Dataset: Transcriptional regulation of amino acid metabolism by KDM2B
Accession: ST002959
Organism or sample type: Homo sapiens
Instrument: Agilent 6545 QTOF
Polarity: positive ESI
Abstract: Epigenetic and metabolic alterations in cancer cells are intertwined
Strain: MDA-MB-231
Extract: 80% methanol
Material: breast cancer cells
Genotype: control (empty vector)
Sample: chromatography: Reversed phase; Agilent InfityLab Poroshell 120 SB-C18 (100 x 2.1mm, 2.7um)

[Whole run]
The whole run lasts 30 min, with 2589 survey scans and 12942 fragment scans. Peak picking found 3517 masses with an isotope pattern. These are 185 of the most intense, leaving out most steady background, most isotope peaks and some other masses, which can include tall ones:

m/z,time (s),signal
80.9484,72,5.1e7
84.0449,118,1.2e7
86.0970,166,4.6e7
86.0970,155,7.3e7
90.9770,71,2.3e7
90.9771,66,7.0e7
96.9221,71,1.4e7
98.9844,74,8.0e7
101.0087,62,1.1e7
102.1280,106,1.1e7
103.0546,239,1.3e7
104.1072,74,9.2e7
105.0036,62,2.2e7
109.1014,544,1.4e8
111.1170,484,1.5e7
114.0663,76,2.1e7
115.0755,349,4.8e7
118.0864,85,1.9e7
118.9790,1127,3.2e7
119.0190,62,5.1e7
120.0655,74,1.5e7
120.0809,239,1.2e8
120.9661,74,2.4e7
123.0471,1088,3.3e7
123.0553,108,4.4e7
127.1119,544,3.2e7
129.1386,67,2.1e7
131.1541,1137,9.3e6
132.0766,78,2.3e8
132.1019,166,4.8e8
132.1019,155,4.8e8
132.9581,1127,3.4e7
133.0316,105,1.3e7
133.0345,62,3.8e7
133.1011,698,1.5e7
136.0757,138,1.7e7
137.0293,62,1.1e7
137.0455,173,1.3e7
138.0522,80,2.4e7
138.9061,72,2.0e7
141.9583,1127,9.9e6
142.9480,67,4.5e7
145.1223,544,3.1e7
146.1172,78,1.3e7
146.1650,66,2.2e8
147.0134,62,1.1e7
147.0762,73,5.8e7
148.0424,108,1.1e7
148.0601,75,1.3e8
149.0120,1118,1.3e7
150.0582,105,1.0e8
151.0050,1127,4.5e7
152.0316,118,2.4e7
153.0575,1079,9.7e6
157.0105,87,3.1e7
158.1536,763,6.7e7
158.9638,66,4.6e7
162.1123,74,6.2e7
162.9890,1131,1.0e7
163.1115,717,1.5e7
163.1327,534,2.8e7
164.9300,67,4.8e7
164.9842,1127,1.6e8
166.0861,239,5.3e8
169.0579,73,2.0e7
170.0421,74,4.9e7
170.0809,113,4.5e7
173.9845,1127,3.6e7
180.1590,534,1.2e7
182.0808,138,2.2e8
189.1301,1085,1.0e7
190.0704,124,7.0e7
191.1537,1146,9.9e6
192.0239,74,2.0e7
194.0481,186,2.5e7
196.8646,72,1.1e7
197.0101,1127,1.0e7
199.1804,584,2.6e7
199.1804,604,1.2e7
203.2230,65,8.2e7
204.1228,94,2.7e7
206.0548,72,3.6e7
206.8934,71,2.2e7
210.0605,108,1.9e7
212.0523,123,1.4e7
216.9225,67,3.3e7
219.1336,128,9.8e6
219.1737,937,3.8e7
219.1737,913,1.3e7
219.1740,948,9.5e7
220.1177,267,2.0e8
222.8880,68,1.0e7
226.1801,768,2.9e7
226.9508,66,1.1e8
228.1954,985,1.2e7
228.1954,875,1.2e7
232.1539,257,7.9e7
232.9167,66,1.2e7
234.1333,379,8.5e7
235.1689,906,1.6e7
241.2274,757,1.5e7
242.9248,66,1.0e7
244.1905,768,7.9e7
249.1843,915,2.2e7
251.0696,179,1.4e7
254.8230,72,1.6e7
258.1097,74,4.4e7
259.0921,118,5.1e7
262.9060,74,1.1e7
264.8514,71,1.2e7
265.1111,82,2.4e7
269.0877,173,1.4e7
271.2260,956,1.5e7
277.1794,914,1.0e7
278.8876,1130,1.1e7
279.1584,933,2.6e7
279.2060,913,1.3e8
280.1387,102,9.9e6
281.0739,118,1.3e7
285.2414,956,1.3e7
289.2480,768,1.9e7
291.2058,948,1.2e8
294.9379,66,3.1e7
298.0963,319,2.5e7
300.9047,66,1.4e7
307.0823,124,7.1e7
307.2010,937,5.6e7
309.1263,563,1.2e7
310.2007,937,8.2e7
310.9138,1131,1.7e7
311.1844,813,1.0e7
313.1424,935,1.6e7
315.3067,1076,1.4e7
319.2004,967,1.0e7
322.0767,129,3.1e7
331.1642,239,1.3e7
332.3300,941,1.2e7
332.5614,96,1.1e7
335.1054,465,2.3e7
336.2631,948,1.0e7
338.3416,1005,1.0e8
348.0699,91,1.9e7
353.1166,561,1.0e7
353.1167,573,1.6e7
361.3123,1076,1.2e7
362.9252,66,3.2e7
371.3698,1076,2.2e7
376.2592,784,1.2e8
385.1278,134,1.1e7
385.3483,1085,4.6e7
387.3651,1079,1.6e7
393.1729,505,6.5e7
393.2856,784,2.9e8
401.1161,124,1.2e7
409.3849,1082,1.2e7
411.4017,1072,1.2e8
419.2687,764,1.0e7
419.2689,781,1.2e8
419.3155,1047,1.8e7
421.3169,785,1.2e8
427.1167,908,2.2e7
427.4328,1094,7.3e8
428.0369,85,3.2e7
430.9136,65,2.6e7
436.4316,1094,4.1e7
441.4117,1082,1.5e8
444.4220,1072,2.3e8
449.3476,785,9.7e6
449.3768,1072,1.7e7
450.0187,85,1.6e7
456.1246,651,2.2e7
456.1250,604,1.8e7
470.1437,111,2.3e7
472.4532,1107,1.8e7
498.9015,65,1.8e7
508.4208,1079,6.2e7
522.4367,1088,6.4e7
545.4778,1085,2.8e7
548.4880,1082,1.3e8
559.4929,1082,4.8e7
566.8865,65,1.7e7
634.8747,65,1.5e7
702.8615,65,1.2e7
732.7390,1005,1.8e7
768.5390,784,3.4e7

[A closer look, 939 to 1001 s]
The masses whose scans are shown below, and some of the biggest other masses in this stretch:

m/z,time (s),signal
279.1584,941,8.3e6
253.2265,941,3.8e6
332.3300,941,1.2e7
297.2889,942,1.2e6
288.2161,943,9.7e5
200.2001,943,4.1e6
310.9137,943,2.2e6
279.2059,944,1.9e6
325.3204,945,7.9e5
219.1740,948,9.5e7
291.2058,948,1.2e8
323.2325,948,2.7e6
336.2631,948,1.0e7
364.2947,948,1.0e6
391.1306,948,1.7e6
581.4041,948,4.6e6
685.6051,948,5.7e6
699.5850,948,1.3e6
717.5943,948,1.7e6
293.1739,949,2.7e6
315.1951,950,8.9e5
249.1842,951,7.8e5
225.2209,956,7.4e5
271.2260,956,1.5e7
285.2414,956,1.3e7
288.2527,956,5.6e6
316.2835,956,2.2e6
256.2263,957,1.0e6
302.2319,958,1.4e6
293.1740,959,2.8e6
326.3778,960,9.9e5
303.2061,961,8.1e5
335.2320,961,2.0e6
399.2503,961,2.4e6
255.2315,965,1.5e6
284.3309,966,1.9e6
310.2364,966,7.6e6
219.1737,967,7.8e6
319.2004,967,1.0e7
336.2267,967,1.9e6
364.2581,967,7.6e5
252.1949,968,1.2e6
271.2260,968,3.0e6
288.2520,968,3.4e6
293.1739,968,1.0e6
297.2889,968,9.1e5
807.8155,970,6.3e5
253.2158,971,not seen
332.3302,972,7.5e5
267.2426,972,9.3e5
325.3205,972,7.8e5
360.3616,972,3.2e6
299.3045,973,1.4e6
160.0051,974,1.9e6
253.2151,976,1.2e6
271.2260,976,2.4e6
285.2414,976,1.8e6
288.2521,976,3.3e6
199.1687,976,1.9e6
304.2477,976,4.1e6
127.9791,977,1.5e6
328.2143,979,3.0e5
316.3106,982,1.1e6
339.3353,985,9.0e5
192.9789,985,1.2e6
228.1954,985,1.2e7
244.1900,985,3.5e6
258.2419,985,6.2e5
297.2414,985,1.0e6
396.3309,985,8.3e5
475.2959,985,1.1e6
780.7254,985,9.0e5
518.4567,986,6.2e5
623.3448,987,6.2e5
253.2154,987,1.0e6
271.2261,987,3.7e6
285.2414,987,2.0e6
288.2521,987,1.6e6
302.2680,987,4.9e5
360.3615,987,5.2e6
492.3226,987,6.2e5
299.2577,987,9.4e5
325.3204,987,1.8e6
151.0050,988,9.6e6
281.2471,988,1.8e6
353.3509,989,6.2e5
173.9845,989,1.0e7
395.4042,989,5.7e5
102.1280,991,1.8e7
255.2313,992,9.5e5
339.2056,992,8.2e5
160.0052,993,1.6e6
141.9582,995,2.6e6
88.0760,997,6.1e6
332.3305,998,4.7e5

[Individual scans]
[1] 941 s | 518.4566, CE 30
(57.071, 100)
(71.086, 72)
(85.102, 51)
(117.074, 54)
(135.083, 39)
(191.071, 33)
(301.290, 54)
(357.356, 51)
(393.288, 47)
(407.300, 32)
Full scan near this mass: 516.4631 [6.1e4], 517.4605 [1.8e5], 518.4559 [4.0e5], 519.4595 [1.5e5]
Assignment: Small ions: 85.102 C6H13+, 71.086 C5H11+. No confident formula. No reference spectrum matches.

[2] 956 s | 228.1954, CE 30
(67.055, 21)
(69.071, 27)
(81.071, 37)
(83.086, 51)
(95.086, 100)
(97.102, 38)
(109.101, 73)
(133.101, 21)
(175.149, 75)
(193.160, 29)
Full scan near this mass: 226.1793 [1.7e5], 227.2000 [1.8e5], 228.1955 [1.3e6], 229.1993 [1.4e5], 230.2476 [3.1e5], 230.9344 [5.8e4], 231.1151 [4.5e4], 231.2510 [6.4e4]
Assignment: Peaks explained: 175.149 C13H19+, 109.101 C8H13+, 95.086 C7H11+, 83.086 C6H11+. The ion is C13H26NO2+. Class: Fatty Acyls.

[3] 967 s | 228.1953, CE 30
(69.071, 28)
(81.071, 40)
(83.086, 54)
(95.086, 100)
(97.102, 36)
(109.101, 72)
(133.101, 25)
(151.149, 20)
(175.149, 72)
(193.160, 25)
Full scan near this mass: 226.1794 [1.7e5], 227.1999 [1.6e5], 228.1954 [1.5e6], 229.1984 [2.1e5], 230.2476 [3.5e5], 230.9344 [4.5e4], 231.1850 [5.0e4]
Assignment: Fragments: 175.149 C13H19+, 109.101 C8H13+, 97.102 C7H13+, 95.086 C7H11+, 83.086 C6H11+, 81.071 C6H9+. The ion is C13H26NO2+. Class: Fatty Acyls.

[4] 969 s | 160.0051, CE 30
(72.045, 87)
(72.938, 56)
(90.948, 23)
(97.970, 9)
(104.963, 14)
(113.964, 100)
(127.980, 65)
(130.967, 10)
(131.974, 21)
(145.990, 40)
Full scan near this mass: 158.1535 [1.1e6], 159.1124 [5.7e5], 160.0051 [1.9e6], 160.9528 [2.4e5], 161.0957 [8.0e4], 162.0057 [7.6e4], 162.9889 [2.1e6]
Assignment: Reads as inorganic or metal-containing ion.

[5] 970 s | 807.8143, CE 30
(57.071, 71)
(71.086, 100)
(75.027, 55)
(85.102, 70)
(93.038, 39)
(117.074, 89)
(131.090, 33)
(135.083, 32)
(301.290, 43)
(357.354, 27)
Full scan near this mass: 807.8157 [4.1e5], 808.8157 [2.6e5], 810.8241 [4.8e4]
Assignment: Small ions: 85.102 C6H13+, 71.086 C5H11+. No confident formula. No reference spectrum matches.

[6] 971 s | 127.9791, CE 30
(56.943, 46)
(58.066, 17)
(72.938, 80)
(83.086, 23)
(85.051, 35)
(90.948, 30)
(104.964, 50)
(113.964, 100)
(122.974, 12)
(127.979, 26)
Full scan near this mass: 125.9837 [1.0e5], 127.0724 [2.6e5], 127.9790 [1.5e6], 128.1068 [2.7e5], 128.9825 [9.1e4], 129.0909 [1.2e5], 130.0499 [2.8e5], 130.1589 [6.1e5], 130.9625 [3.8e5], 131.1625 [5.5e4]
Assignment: Reads as inorganic or metal-containing ion.

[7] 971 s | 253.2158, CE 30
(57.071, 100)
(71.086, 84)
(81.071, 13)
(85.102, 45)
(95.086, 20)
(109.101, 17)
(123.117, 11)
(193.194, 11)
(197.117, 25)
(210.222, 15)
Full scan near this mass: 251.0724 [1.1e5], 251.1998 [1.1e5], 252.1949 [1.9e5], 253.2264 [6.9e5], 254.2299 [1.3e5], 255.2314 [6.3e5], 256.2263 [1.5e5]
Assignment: Fragment formulas: 95.086 C7H11+, 85.102 C6H13+, 71.086 C5H11+, 57.071 C4H9+. The ion is C16H29O2+.

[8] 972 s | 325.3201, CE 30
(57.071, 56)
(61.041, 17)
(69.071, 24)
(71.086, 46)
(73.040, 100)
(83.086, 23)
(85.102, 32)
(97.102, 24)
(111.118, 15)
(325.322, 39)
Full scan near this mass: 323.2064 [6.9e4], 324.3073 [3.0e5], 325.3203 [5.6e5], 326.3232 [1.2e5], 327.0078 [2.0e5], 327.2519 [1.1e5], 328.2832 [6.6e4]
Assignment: Small ions: 97.102 C7H13+, 85.102 C6H13+, 83.086 C6H11+, 73.040 C2H5N2O+, 71.086 C5H11+. No confident formula. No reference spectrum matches.

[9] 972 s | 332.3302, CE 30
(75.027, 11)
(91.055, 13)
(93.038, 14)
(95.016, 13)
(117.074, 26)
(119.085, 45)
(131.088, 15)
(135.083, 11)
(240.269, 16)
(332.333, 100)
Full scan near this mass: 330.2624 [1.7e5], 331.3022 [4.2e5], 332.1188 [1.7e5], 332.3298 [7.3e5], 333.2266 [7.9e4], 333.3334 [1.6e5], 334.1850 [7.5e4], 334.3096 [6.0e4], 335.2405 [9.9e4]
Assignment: Fragments: 240.269 C16H34N+, 119.085 C9H11+, 91.055 C7H7+. C23H42N+; most likely C23H42N as [M]+. No structure assigned.

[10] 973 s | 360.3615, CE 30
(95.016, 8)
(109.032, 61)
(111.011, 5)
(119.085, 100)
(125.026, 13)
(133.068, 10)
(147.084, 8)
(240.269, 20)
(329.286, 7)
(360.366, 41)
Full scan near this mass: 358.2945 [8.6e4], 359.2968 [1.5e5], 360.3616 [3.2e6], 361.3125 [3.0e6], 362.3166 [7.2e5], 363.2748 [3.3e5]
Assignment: Peaks explained: 240.269 C16H34N+, 119.085 C9H11+. [M]+ of C25H46N; a weak lead is (4-ethylphenyl)methyl-dimethyl-tetradecylazanium, CCCCCCCCCCCCCC[N+](C)(C)Cc1ccc(CC)cc1 or something close to it.
Structure candidates for C25H46N [M]+, most likely first:
- (4-ethylphenyl)methyl-dimethyl-tetradecylazanium, CCCCCCCCCCCCCC[N+](C)(C)Cc1ccc(CC)cc1, p=0.32
- none of these, p=0.68

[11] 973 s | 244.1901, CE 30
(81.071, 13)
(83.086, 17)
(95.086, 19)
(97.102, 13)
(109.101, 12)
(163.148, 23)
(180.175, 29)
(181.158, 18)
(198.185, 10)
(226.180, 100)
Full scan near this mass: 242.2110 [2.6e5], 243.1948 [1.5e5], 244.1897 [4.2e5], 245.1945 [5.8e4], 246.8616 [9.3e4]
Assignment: Mass differences fit CH2O2 + H2O to 180.175. Peaks explained: 180.175 C12H22N+, 163.148 C12H19+, 95.086 C7H11+, 83.086 C6H11+. C13H26NO3+; most likely C13H25NO3 as [M+H]+. No structure assigned. Class: Fatty Acyls.
Structure candidates for C13H25NO3 [M+H]+, most likely first:
- 13-amino-13-oxotridecanoic acid, NC(=O)CCCCCCCCCCCC(=O)O (in silico), p=0.21
- none of these, p=0.79

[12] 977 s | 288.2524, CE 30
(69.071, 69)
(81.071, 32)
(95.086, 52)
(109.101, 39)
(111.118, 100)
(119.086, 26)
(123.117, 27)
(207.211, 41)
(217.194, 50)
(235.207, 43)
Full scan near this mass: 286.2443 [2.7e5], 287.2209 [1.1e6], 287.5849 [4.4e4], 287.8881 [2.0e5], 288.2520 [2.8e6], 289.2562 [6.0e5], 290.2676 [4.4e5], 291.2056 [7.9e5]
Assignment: C16H34NO3+; most likely C16H30O3 as [M+NH4]+. No structure assigned.

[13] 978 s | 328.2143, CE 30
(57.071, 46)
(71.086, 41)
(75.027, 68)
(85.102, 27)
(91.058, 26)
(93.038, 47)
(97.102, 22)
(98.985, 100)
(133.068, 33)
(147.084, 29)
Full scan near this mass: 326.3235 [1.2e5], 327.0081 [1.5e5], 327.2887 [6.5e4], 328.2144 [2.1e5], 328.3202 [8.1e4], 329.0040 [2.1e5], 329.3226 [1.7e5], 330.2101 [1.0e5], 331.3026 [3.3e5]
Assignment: Small ions: 97.102 C7H13+, 85.102 C6H13+. No confident formula. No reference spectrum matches. The spectrum may be mixed.

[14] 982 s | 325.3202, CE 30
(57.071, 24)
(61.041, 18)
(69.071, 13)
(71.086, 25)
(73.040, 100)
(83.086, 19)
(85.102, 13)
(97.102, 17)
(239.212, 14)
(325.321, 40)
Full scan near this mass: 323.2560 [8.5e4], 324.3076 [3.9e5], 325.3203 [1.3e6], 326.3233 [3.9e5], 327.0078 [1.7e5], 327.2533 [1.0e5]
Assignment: Ranked ion formulas (unconfirmed): C20H41N2O+ 0.77. Top candidate: [M+H]+ of C20H40N2O. Under C20H41N2O+: peaks explained: 73.040 C2H5N2O+, 71.086 C5H11+, 57.071 C4H9+. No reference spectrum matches.

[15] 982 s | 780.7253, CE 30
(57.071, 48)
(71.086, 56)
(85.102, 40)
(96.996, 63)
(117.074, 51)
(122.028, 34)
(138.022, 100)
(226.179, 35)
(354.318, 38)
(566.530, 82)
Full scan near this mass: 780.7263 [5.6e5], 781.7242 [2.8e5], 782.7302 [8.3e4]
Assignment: Small ions: 85.102 C6H13+, 71.086 C5H11+. No confident formula. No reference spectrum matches.

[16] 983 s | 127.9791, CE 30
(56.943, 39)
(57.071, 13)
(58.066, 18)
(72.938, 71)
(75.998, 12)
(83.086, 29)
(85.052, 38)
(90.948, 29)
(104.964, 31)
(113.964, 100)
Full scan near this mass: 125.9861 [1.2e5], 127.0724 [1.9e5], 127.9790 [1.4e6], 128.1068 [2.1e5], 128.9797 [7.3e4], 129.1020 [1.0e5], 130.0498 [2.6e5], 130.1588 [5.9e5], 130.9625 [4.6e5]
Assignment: Reads as inorganic or metal-containing ion.

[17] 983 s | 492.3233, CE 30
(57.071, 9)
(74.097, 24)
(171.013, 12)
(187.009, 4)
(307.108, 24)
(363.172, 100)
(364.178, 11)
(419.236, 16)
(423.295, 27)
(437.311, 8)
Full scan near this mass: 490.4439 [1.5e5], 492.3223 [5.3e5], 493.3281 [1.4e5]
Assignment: Best ion formula, uncertain: C28H47NO4P+.

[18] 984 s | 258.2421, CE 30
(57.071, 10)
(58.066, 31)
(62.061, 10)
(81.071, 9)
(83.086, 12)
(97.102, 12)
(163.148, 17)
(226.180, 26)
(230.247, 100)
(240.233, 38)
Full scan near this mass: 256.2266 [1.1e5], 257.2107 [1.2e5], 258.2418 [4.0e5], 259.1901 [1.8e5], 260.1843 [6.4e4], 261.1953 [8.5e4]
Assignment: Mass differences fit H2O to 240.233. Fragments: 240.233 C15H30NO+, 163.148 C12H19+, 97.102 C7H13+, 58.066 C3H8N+. The ion is C15H32NO2+.

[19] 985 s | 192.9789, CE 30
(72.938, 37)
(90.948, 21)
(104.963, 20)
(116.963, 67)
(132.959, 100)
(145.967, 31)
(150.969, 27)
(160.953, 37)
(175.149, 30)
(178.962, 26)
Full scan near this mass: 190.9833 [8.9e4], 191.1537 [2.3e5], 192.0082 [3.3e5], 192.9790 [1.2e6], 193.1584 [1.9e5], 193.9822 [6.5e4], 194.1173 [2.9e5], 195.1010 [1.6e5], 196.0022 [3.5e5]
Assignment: Reads as inorganic or metal-containing ion.

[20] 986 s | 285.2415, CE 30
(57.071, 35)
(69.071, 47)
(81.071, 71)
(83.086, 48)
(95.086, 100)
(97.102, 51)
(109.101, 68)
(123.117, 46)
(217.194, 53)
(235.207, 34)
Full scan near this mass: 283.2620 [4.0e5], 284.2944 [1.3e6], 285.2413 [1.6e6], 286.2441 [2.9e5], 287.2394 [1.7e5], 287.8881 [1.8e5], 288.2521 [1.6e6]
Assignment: Assigned product ions: 109.101 C8H13+, 95.086 C7H11+, 81.071 C6H9+. The ion is C17H33O3+.

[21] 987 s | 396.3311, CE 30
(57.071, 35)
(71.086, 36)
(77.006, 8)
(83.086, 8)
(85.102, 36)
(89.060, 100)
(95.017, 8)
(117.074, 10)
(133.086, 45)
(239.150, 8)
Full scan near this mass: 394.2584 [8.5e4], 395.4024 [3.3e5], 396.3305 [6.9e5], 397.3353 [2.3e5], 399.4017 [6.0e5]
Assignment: Fragment formulas: 133.086 C6H13O3+, 89.060 C4H9O2+. C20H46NO6+; most likely C20H42O6 as [M+NH4]+. No structure assigned. Class: Organooxygen compounds.
Structure candidates for C20H42O6 [M+NH4]+, most likely first:
- 2-[2-[2-[2-(2-decoxyethoxy)ethoxy]ethoxy]ethoxy]ethanol, CCCCCCCCCCOCCOCCOCCOCCOCCO, p=0.52
- CCCCC(C)CCCCOCCOCCOCCOCCOCCO, p=0.06
- CCCCCCC(C)CCOCCOCCOCCOCCOCCO, p=0.05
- CC(C)CCCCCCCOCCOCCOCCOCCOCCO, p=0.04
- CCCCCC(C)CCCOCCOCCOCCOCCOCCO, p=0.04
- none of these, p=0.29

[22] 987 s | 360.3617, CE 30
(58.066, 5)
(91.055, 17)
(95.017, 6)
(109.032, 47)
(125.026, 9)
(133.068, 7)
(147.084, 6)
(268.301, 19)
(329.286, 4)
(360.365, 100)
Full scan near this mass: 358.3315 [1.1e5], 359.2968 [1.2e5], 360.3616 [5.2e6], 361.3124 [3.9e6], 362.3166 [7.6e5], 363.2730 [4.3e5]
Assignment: Fragments: 268.301 C18H38N+, 91.055 C7H7+. The ion is C25H46N+.

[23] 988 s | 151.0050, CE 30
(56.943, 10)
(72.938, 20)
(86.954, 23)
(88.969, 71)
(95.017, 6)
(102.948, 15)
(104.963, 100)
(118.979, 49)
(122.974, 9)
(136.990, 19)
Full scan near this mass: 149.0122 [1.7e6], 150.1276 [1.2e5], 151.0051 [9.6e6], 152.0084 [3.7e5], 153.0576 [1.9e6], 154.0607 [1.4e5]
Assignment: Reads as inorganic or metal-containing ion.

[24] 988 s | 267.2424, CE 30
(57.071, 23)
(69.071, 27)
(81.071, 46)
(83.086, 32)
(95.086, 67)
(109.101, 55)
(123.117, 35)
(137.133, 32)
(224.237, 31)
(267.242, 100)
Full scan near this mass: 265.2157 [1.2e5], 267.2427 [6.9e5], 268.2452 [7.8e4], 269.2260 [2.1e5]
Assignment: Mass differences fit HNCO to 224.237. Small ions: 137.133 C10H17+, 109.101 C8H13+, 95.086 C7H11+, 83.086 C6H11+, 69.071 C5H9+. No confident formula. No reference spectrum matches.

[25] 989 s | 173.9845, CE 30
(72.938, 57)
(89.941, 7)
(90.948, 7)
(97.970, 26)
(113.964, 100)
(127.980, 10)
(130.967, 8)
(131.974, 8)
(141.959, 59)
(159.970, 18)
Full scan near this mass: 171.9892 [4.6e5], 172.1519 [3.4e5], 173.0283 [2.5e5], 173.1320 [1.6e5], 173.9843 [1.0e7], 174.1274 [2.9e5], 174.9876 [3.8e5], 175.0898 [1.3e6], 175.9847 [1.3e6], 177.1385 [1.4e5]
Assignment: Reads as inorganic or metal-containing ion.

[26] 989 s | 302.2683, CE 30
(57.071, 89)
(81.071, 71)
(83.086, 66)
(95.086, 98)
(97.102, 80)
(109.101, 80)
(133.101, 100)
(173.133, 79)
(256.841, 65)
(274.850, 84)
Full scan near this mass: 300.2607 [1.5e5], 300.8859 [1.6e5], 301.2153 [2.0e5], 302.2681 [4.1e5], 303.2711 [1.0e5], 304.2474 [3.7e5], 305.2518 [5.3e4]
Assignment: Fragment formulas: 133.101 C10H13+, 95.086 C7H11+, 57.071 C4H9+. The ion is C17H36NO3+.

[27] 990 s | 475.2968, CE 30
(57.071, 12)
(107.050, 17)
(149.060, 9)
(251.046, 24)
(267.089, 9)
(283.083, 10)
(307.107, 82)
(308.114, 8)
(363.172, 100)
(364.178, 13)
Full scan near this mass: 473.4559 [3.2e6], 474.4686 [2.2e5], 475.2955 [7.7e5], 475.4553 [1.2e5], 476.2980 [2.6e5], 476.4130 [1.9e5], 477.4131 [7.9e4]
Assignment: Best ion formula, uncertain: C28H44O4P+. The call may need more than this one scan.

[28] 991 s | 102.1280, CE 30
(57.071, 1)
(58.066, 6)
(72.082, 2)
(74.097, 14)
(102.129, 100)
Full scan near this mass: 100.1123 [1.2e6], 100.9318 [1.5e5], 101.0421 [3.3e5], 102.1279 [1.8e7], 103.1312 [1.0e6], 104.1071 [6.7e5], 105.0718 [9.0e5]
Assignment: Mass differences fit C2H4 to 74.097. Peaks explained: 74.097 C4H12N+, 72.082 C4H10N+, 58.066 C3H8N+, 57.071 C4H9+. Likely Triethylamine, CCN(CC)CC (C6H15N, [M+H]+). Class: Organonitrogen compounds.
Structure candidates for C6H15N [M+H]+, most likely first:
- Triethylamine, CCN(CC)CC, p=0.78
- none of these, p=0.22

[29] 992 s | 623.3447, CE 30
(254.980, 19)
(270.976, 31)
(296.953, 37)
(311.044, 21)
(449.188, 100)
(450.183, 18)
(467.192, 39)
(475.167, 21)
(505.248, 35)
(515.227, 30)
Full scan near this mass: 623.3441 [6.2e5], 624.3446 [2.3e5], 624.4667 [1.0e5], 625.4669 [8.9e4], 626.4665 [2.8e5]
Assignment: No confident formula. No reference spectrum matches.

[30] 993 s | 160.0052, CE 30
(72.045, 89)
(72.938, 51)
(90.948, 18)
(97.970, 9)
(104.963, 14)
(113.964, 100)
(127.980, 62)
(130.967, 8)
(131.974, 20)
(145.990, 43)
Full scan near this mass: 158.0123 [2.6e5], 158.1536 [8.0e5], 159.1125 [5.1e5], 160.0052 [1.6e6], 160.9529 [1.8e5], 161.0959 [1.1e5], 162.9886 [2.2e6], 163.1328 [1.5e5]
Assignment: Reads as inorganic or metal-containing ion.

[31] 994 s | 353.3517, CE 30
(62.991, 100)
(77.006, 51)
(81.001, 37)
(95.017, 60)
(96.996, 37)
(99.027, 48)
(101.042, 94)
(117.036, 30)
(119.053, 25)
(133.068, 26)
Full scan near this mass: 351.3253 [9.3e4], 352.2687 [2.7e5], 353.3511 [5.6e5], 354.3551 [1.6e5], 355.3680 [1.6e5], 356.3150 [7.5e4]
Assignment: No confident formula. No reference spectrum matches.

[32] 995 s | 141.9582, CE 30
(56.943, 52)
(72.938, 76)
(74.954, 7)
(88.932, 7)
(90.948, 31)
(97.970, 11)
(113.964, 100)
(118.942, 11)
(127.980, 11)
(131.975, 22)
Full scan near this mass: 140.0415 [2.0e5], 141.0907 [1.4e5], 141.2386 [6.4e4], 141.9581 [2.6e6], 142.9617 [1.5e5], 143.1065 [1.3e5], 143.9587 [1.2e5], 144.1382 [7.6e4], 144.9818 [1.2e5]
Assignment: Reads as inorganic or metal-containing ion.

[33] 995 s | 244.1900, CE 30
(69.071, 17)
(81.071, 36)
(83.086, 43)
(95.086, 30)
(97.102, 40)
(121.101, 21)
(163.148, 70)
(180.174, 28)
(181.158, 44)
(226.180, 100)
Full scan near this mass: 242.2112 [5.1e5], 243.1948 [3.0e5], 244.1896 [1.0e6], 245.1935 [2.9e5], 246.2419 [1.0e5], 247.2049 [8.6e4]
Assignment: Mass differences fit CH2O2 + H2O to 180.174. Assigned ions: 163.148 C12H19+, 97.102 C7H13+, 83.086 C6H11+. C13H26NO3+; most likely C13H25NO3 as [M+H]+. No structure assigned. Class: Fatty Acyls.
Structure candidates for C13H25NO3 [M+H]+, most likely first:
- 13-amino-13-oxotridecanoic acid, NC(=O)CCCCCCCCCCCC(=O)O (in silico), p=0.21
- none of these, p=0.79

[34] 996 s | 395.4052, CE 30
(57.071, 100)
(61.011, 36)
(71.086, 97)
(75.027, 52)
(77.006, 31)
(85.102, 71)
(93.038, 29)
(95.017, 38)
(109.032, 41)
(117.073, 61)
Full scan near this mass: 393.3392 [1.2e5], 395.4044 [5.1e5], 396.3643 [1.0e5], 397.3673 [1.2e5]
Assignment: Small ions: 85.102 C6H13+, 71.086 C5H11+. No confident formula. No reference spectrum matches.

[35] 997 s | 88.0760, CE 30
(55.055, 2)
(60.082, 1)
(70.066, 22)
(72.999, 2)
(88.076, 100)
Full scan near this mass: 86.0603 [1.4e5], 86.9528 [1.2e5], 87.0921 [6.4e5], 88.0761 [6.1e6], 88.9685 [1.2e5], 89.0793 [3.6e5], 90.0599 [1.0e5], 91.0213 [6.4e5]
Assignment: Mass differences fit H2O to 70.066. Assigned ions: 70.066 C4H8N+, 60.082 C3H10N+. The ion is C4H10NO+.
Structure candidates, most likely first:
- Diethanolamine, OCCNCCO as [M+H-H2O]+, p=0.28
- 1,2-dimethylaziridin-2-ol, CN1CC1(C)O as [M+H]+, p=0.05
- 2-(1-Aziridinyl)ethanol, OCCN1CC1 as [M+H]+, p=0.04
- none of these, p=0.63

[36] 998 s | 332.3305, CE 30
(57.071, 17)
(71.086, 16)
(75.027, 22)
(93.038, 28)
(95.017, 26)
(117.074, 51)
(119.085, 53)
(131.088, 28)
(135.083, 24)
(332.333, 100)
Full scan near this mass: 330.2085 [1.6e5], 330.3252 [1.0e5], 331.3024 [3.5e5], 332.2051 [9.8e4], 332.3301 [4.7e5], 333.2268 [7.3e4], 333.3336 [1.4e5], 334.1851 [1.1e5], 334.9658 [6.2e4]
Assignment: Fragment formulas: 119.085 C9H11+, 57.071 C4H9+. C23H42N+; most likely C23H42N as [M]+. No structure assigned. Some main peaks are unassigned, so the spectrum may be mixed.

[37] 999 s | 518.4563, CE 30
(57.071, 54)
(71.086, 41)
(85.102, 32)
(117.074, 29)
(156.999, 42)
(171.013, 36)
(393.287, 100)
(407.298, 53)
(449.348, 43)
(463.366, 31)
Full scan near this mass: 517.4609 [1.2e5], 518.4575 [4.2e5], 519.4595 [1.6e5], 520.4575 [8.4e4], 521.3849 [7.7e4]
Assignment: Small ions: 85.102 C6H13+. No confident formula. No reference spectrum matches.

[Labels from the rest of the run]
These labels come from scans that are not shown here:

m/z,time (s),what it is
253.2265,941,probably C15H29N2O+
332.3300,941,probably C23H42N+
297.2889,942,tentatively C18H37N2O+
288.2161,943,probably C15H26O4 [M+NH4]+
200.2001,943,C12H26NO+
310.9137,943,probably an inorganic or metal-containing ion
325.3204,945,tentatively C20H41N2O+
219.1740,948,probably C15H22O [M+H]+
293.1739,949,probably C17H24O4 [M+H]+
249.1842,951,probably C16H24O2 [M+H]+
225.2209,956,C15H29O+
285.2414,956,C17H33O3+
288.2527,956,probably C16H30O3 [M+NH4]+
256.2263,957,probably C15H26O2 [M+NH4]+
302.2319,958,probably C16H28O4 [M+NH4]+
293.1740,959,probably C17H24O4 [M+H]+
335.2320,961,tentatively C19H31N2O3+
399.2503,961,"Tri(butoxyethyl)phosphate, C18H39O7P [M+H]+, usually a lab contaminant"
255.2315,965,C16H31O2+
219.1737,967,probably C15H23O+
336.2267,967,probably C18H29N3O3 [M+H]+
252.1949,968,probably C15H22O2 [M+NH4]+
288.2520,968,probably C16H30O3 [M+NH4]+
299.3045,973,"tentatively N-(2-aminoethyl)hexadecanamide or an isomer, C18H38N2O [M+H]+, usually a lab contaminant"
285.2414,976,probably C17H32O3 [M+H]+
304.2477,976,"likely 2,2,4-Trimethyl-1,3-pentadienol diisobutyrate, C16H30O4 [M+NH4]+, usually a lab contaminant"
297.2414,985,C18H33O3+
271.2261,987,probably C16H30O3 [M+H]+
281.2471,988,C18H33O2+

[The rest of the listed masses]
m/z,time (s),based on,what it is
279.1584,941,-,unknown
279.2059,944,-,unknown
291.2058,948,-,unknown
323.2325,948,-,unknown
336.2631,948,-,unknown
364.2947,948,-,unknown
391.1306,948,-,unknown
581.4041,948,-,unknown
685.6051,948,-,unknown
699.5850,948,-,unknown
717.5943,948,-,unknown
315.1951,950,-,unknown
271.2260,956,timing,probably [M+H]+ of the molecule that gives 288.2527 (C16H30O3)
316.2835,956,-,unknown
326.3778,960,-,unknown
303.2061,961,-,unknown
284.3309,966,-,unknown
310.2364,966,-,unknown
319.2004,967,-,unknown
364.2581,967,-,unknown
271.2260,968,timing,probably [M+H]+ of the molecule that gives 288.2520 (C16H30O3)
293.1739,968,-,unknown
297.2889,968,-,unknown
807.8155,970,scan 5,unknown
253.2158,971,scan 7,"C16H29O2+ (not in the survey scan, so doubtful)"
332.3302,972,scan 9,probably C23H42N [M]+
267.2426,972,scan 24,unknown
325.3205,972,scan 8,unknown
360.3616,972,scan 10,"tentatively (4-ethylphenyl)methyl-dimethyl-tetradecylazanium or an isomer, C25H46N [M]+, usually a lab contaminant"
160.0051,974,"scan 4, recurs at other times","probably an inorganic or metal-containing ion (perhaps background, or a peak's tail)"
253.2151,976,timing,probably [M+H-H2O]+ of the molecule that gives 288.2521 (C16H30O3)
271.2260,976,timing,probably [M+H]+ of the molecule that gives 288.2521 (C16H30O3)
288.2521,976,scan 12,probably C16H30O3 [M+NH4]+
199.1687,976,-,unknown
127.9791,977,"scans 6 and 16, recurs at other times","probably an inorganic or metal-containing ion (perhaps background, or a peak's tail)"
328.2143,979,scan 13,unknown
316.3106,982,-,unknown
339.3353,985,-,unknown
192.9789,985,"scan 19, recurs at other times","probably an inorganic or metal-containing ion (perhaps background, or a peak's tail)"
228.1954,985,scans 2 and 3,C13H26NO2+
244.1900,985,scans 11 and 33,probably C13H25NO3 [M+H]+
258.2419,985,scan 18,probably C15H32NO2+
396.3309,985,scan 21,probably C20H42O6 [M+NH4]+
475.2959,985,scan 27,tentatively C28H44O4P+
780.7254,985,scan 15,unknown
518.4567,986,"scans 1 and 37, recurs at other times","unknown (perhaps background, or a peak's tail)"
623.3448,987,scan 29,unknown
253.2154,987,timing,probably [M+H-H2O]+ of the molecule that gives 271.2261 (C16H30O3)
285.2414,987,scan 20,C17H33O3+
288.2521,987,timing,probably [M+NH4]+ of the molecule that gives 271.2261 (C16H30O3)
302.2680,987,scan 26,C17H36NO3+
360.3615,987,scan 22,probably C25H46N+
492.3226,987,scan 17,tentatively C28H47NO4P+
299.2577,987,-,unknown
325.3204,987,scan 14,unknown
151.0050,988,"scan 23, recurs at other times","probably an inorganic or metal-containing ion (perhaps background, or a peak's tail)"
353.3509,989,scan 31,unknown
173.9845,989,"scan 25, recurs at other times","probably an inorganic or metal-containing ion (perhaps background, or a peak's tail)"
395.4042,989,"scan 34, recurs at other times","unknown (perhaps background, or a peak's tail)"
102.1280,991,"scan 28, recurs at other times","likely Triethylamine, C6H15N [M+H]+, usually a lab contaminant (perhaps background, or a peak's tail)"
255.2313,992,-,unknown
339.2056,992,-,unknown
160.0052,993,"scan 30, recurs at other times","probably an inorganic or metal-containing ion (perhaps background, or a peak's tail)"
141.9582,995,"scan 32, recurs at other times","probably an inorganic or metal-containing ion (perhaps background, or a peak's tail)"
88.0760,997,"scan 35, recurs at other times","C4H10NO+ (perhaps background, or a peak's tail)"
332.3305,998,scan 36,probably C23H42N [M]+ (the spectrum may be mixed)

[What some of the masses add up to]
- At 956 s, 2 masses probably come from one molecule, C16H30O3: 288.2527 [M+NH4]+ and 271.2260 [M+H]+.
- At 968 s, 2 masses probably come from one molecule, C16H30O3: 288.2520 [M+NH4]+ and 271.2260 [M+H]+.
- At 976 s, 3 masses probably come from one molecule, C16H30O3: 288.2521 [M+NH4]+, 271.2260 [M+H]+ and 253.2151 [M+H-H2O]+.
- At 987 s, 3 masses probably come from one molecule, C16H30O3: 271.2261 [M+H]+, 288.2521 [M+NH4]+ and 253.2154 [M+H-H2O]+.